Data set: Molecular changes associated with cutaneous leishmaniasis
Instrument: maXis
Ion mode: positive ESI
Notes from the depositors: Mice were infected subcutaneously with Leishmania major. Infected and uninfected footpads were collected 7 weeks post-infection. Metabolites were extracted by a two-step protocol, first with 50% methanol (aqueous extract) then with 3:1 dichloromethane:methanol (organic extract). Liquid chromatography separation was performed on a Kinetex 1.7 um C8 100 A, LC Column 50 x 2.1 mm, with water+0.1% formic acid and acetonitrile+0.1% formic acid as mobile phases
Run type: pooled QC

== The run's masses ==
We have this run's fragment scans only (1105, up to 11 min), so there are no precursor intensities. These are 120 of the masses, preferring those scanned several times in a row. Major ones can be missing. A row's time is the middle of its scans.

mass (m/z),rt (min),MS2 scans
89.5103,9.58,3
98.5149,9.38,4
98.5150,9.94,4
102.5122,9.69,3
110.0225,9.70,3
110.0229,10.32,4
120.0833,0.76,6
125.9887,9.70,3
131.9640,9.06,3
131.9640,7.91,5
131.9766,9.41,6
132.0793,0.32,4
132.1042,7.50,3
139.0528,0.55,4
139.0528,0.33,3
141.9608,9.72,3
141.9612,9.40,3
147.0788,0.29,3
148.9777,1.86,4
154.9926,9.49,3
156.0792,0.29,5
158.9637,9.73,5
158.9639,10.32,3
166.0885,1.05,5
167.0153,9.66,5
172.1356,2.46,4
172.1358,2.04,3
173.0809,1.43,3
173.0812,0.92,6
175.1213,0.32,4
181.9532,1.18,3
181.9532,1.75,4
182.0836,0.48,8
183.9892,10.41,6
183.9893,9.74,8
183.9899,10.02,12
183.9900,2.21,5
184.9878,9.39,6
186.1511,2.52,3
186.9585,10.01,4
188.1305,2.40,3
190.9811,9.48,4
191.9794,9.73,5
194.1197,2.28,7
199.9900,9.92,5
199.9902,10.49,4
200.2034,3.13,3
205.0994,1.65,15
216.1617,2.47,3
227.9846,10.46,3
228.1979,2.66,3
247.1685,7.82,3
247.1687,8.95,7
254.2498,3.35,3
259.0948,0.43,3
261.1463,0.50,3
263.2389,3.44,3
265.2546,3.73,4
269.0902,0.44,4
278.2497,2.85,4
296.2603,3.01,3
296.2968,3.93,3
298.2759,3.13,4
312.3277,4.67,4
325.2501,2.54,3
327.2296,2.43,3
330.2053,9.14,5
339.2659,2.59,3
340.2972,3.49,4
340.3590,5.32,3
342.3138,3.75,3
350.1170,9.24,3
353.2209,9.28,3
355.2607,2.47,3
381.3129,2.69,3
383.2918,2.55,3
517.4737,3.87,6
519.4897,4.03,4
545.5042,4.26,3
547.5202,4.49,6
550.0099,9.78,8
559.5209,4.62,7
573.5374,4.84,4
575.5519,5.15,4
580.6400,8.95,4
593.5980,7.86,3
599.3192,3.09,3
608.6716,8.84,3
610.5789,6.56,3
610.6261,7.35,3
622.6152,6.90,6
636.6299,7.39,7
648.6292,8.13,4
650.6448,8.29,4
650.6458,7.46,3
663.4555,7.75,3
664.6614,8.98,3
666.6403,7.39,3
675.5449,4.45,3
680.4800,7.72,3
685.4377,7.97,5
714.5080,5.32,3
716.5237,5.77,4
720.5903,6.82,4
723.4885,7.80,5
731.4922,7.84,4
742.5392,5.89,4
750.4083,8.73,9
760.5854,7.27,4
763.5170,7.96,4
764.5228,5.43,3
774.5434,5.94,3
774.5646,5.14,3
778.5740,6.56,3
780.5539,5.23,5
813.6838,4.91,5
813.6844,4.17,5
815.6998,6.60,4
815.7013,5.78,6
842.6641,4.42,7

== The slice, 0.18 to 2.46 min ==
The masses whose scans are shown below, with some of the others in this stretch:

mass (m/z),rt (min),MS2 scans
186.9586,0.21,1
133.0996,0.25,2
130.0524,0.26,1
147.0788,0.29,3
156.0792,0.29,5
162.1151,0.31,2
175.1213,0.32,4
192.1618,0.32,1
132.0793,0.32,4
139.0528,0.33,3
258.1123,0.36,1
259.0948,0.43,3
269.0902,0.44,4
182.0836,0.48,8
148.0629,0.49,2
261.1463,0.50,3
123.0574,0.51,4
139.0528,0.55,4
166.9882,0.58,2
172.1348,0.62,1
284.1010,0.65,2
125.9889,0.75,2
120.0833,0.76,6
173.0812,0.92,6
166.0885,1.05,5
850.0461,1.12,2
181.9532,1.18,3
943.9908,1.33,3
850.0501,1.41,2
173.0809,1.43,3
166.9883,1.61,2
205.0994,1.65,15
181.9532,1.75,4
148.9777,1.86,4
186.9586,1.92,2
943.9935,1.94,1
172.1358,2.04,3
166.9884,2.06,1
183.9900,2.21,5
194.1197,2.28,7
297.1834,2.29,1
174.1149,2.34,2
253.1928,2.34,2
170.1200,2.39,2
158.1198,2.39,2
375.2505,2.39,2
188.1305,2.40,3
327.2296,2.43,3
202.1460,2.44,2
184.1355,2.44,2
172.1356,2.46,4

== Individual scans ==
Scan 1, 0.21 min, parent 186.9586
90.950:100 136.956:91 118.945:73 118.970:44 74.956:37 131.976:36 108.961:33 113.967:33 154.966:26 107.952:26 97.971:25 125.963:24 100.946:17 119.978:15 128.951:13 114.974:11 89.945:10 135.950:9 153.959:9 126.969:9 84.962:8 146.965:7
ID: Reads as inorganic or metal-containing ion.

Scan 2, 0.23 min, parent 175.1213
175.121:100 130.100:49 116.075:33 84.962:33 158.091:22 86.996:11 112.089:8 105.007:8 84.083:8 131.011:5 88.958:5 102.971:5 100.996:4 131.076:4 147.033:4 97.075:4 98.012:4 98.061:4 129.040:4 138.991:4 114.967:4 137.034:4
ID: Neutral losses: CH3NO to 130.100. By mass alone: 98.061 C5H8NO+. Formula: undetermined. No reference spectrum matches.

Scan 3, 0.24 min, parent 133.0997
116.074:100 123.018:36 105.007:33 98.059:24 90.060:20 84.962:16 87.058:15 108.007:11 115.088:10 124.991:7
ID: Neutral losses: NH3 to 116.074, H2O to 115.088, C2H6O to 87.058. Formula: undetermined. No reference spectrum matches.

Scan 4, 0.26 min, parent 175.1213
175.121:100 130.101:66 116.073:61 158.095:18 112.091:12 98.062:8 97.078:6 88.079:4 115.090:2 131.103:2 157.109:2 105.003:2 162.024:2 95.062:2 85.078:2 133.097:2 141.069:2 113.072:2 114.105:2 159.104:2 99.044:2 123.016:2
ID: Neutral losses: NH3 to 158.095, CH3NO to 130.101. Formula: undetermined. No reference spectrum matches.

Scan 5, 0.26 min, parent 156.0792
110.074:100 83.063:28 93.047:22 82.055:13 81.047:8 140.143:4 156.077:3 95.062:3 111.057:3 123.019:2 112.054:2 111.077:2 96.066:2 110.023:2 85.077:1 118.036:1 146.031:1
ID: Neutral losses: CH2O2 to 110.074. Candidate ion formulas, none certain: C4H15NO3P+ 0.31. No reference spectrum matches.

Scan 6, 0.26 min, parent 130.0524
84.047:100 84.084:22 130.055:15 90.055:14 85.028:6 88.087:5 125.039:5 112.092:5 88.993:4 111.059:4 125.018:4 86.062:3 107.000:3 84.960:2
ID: Neutral losses: CH2O2 to 84.047. Formula: undetermined. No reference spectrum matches.

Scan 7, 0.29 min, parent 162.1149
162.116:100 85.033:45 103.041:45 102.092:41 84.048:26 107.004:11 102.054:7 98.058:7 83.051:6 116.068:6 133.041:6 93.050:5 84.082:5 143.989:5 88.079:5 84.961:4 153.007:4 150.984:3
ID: Neutral losses: C3H9N to 103.041. By mass alone: 84.082 C5H10N+. Formula: undetermined. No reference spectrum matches.

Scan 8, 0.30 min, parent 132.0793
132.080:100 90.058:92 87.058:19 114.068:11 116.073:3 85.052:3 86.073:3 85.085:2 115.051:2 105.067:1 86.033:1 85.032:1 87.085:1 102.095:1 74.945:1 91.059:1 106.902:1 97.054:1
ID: Neutral losses: H2O to 114.068, CH3NO to 87.058. Formula: undetermined. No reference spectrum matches.

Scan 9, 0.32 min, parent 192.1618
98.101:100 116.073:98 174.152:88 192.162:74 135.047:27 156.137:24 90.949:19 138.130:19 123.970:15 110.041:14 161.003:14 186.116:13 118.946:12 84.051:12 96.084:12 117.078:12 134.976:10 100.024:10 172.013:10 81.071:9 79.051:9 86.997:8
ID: Neutral losses: H2O to 174.152, 3 H2O to 138.130. Formula: undetermined. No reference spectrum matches.

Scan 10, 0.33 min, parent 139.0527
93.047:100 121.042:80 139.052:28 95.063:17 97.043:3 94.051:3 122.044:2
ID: Neutral losses: H2O to 121.042, CO2 to 95.063, CH2O2 to 93.047. Candidate ion formulas, none certain: C4H12O3P+ 0.54. If right, neutral C4H11O3P, [M+H]+. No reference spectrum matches.

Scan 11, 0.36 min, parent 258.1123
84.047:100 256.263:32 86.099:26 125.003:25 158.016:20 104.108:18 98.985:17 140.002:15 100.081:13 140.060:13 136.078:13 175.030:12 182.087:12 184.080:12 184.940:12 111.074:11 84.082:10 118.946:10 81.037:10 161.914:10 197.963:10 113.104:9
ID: Best ion formula, uncertain: C8H21NO6P+. This scan alone may not settle the call. Some main peaks are unassigned, so the spectrum may be mixed.

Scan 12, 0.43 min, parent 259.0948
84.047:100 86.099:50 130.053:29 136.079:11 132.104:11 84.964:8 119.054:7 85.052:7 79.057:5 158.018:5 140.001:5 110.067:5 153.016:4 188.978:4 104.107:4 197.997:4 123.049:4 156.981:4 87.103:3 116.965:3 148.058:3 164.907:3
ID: Best ion formula, uncertain: C10H15N2O6+. This scan alone may not settle the call. Some main peaks are unassigned, so the spectrum may be mixed.

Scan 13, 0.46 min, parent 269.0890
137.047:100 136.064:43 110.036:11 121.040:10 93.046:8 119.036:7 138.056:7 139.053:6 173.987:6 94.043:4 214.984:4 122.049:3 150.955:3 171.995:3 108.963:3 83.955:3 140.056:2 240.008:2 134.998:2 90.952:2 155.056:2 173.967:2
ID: C10H13N4O5+; most likely C10H12N4O5 as [M+H]+. No structure assigned. This scan alone may not settle the call.
Ranked candidates for C10H12N4O5 [M+H]+: 0.19 Allopurinol riboside, OCC1OC(n2ncc3c(O)ncnc32)C(O)C1O; 0.05 Inosine, O=c1nc[nH]c2c1ncn2C1OC(CO)C(O)C1O; 0.76 none of these
Fragment ions: 93.046 = C5H5N2+ (C5H8N2O5 lost); 110.036 = C4H4N3O+ (C6H9NO4 lost); 121.040 = C6H5N2O+ (C4H8N2O4 lost); 138.056 = C7H8NO2+ (C3H5N3O3 lost)

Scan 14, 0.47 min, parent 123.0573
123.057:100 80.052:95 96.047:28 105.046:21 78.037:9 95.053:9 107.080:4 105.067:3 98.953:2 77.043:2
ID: Neutral losses: H2O to 105.046, HCN to 96.047, HNCO to 80.052. Formula: undetermined. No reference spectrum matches.

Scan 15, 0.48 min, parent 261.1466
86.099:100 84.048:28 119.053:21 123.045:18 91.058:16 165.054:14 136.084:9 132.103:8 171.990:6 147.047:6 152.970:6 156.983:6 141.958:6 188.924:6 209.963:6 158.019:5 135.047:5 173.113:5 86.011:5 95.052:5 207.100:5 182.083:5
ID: Composition C11H21N2O5+; not identified further. This scan alone may not settle the call. Some main peaks are unassigned, so the spectrum may be mixed.

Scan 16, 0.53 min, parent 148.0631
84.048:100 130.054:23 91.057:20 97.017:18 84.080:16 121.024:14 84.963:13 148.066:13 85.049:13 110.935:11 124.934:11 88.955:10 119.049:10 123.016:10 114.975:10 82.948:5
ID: Neutral losses: CH2O2 + H2O to 84.048. By mass alone: 84.080 C5H10N+. Possible markers: 84.080 (lysine or pipecolate immonium). Formula: undetermined. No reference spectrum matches.

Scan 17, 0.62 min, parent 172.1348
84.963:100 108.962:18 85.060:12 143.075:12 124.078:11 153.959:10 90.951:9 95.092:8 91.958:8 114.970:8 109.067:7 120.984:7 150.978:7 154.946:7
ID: Reads as inorganic or metal-containing ion. This scan alone may not settle the call.

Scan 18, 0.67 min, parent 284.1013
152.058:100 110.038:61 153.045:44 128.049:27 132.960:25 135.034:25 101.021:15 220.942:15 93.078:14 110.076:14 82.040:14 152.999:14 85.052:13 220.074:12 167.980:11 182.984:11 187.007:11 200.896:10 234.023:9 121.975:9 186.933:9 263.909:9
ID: Tentatively Guanosine, Nc1nc2c(ncn2C2OC(CO)C(O)C2O)c(=O)[nH]1 or a related isomer (C10H13N5O5, [M+H]+).
Ranked candidates for C10H13N5O5 [M+H]+: 0.36 Guanosine, Nc1nc2c(ncn2C2OC(CO)C(O)C2O)c(=O)[nH]1; 0.64 none of these
Fragment ions: 82.040 = C3H4N3+; 152.058 = C5H6N5O+ (C5H8O4 lost)

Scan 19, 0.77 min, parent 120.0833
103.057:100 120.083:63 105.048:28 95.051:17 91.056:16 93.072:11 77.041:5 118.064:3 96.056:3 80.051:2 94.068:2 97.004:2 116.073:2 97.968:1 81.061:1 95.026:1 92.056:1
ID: Best ion formula, uncertain: C5H14NS+. The call may need more than this one scan.
Fragment ions: 77.041 = C3H9S+ (C2H5N lost); 91.056 = C4H11S+ (CH3N lost); 103.057 = C5H11S+ (NH3 lost); 120.083 = C5H14NS+ (precursor)

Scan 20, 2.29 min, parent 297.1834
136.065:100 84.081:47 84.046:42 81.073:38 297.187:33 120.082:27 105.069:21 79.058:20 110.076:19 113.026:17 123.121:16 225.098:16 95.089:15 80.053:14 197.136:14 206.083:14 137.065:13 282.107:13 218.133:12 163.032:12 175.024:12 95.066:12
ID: By mass alone: 120.082 C8H10N+, 84.081 C5H10N+. Possible markers: 120.082 (phenylalanine immonium), 84.081 (lysine or pipecolate immonium). Formula: undetermined. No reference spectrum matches.

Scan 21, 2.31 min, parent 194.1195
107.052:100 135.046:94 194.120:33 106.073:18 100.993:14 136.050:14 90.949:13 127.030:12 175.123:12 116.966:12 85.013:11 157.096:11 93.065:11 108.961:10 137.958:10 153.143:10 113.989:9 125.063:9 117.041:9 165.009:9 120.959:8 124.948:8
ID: Neutral losses: C3H9N to 135.046. Formula: undetermined. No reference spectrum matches.

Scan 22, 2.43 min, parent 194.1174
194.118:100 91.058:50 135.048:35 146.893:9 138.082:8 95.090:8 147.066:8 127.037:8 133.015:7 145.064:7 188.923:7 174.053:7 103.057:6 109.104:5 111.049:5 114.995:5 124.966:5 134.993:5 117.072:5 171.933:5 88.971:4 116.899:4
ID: Best ion formula, uncertain: C11H16NO2+.

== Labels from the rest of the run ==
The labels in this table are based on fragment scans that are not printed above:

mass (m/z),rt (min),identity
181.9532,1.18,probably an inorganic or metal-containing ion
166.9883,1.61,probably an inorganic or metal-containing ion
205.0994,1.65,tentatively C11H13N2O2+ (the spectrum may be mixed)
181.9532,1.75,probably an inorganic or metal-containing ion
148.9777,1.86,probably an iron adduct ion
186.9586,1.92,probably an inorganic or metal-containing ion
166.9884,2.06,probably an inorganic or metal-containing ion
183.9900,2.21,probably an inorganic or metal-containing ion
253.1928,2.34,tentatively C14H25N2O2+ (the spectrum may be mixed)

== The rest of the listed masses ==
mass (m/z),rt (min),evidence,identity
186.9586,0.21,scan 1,probably an inorganic or metal-containing ion
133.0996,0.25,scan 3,unknown
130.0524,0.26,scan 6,unknown
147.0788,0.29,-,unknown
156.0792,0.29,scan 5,unknown
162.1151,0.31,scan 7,unknown
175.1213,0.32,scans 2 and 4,unknown
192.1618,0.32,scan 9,unknown
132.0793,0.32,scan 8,unknown
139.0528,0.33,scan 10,unknown
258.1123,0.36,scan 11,tentatively C8H21NO6P+ (the spectrum may be mixed)
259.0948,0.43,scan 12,tentatively C10H15N2O6+ (the spectrum may be mixed)
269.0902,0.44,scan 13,probably C10H12N4O5 [M+H]+
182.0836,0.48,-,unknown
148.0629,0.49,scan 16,unknown
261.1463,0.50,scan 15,probably C11H21N2O5+ (the spectrum may be mixed)
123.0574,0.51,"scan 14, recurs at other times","unknown (perhaps background, or a peak's tail)"
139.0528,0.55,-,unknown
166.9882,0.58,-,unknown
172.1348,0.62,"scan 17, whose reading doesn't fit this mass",unknown
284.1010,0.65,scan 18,"tentatively Guanosine or an isomer, C10H13N5O5 [M+H]+"
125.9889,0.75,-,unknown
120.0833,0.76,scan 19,tentatively C5H14NS+
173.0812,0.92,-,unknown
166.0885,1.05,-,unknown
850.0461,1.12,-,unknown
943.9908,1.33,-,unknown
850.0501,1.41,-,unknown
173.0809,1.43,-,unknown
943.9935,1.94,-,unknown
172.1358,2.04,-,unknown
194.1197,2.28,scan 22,tentatively C11H16NO2+
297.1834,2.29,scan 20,unknown
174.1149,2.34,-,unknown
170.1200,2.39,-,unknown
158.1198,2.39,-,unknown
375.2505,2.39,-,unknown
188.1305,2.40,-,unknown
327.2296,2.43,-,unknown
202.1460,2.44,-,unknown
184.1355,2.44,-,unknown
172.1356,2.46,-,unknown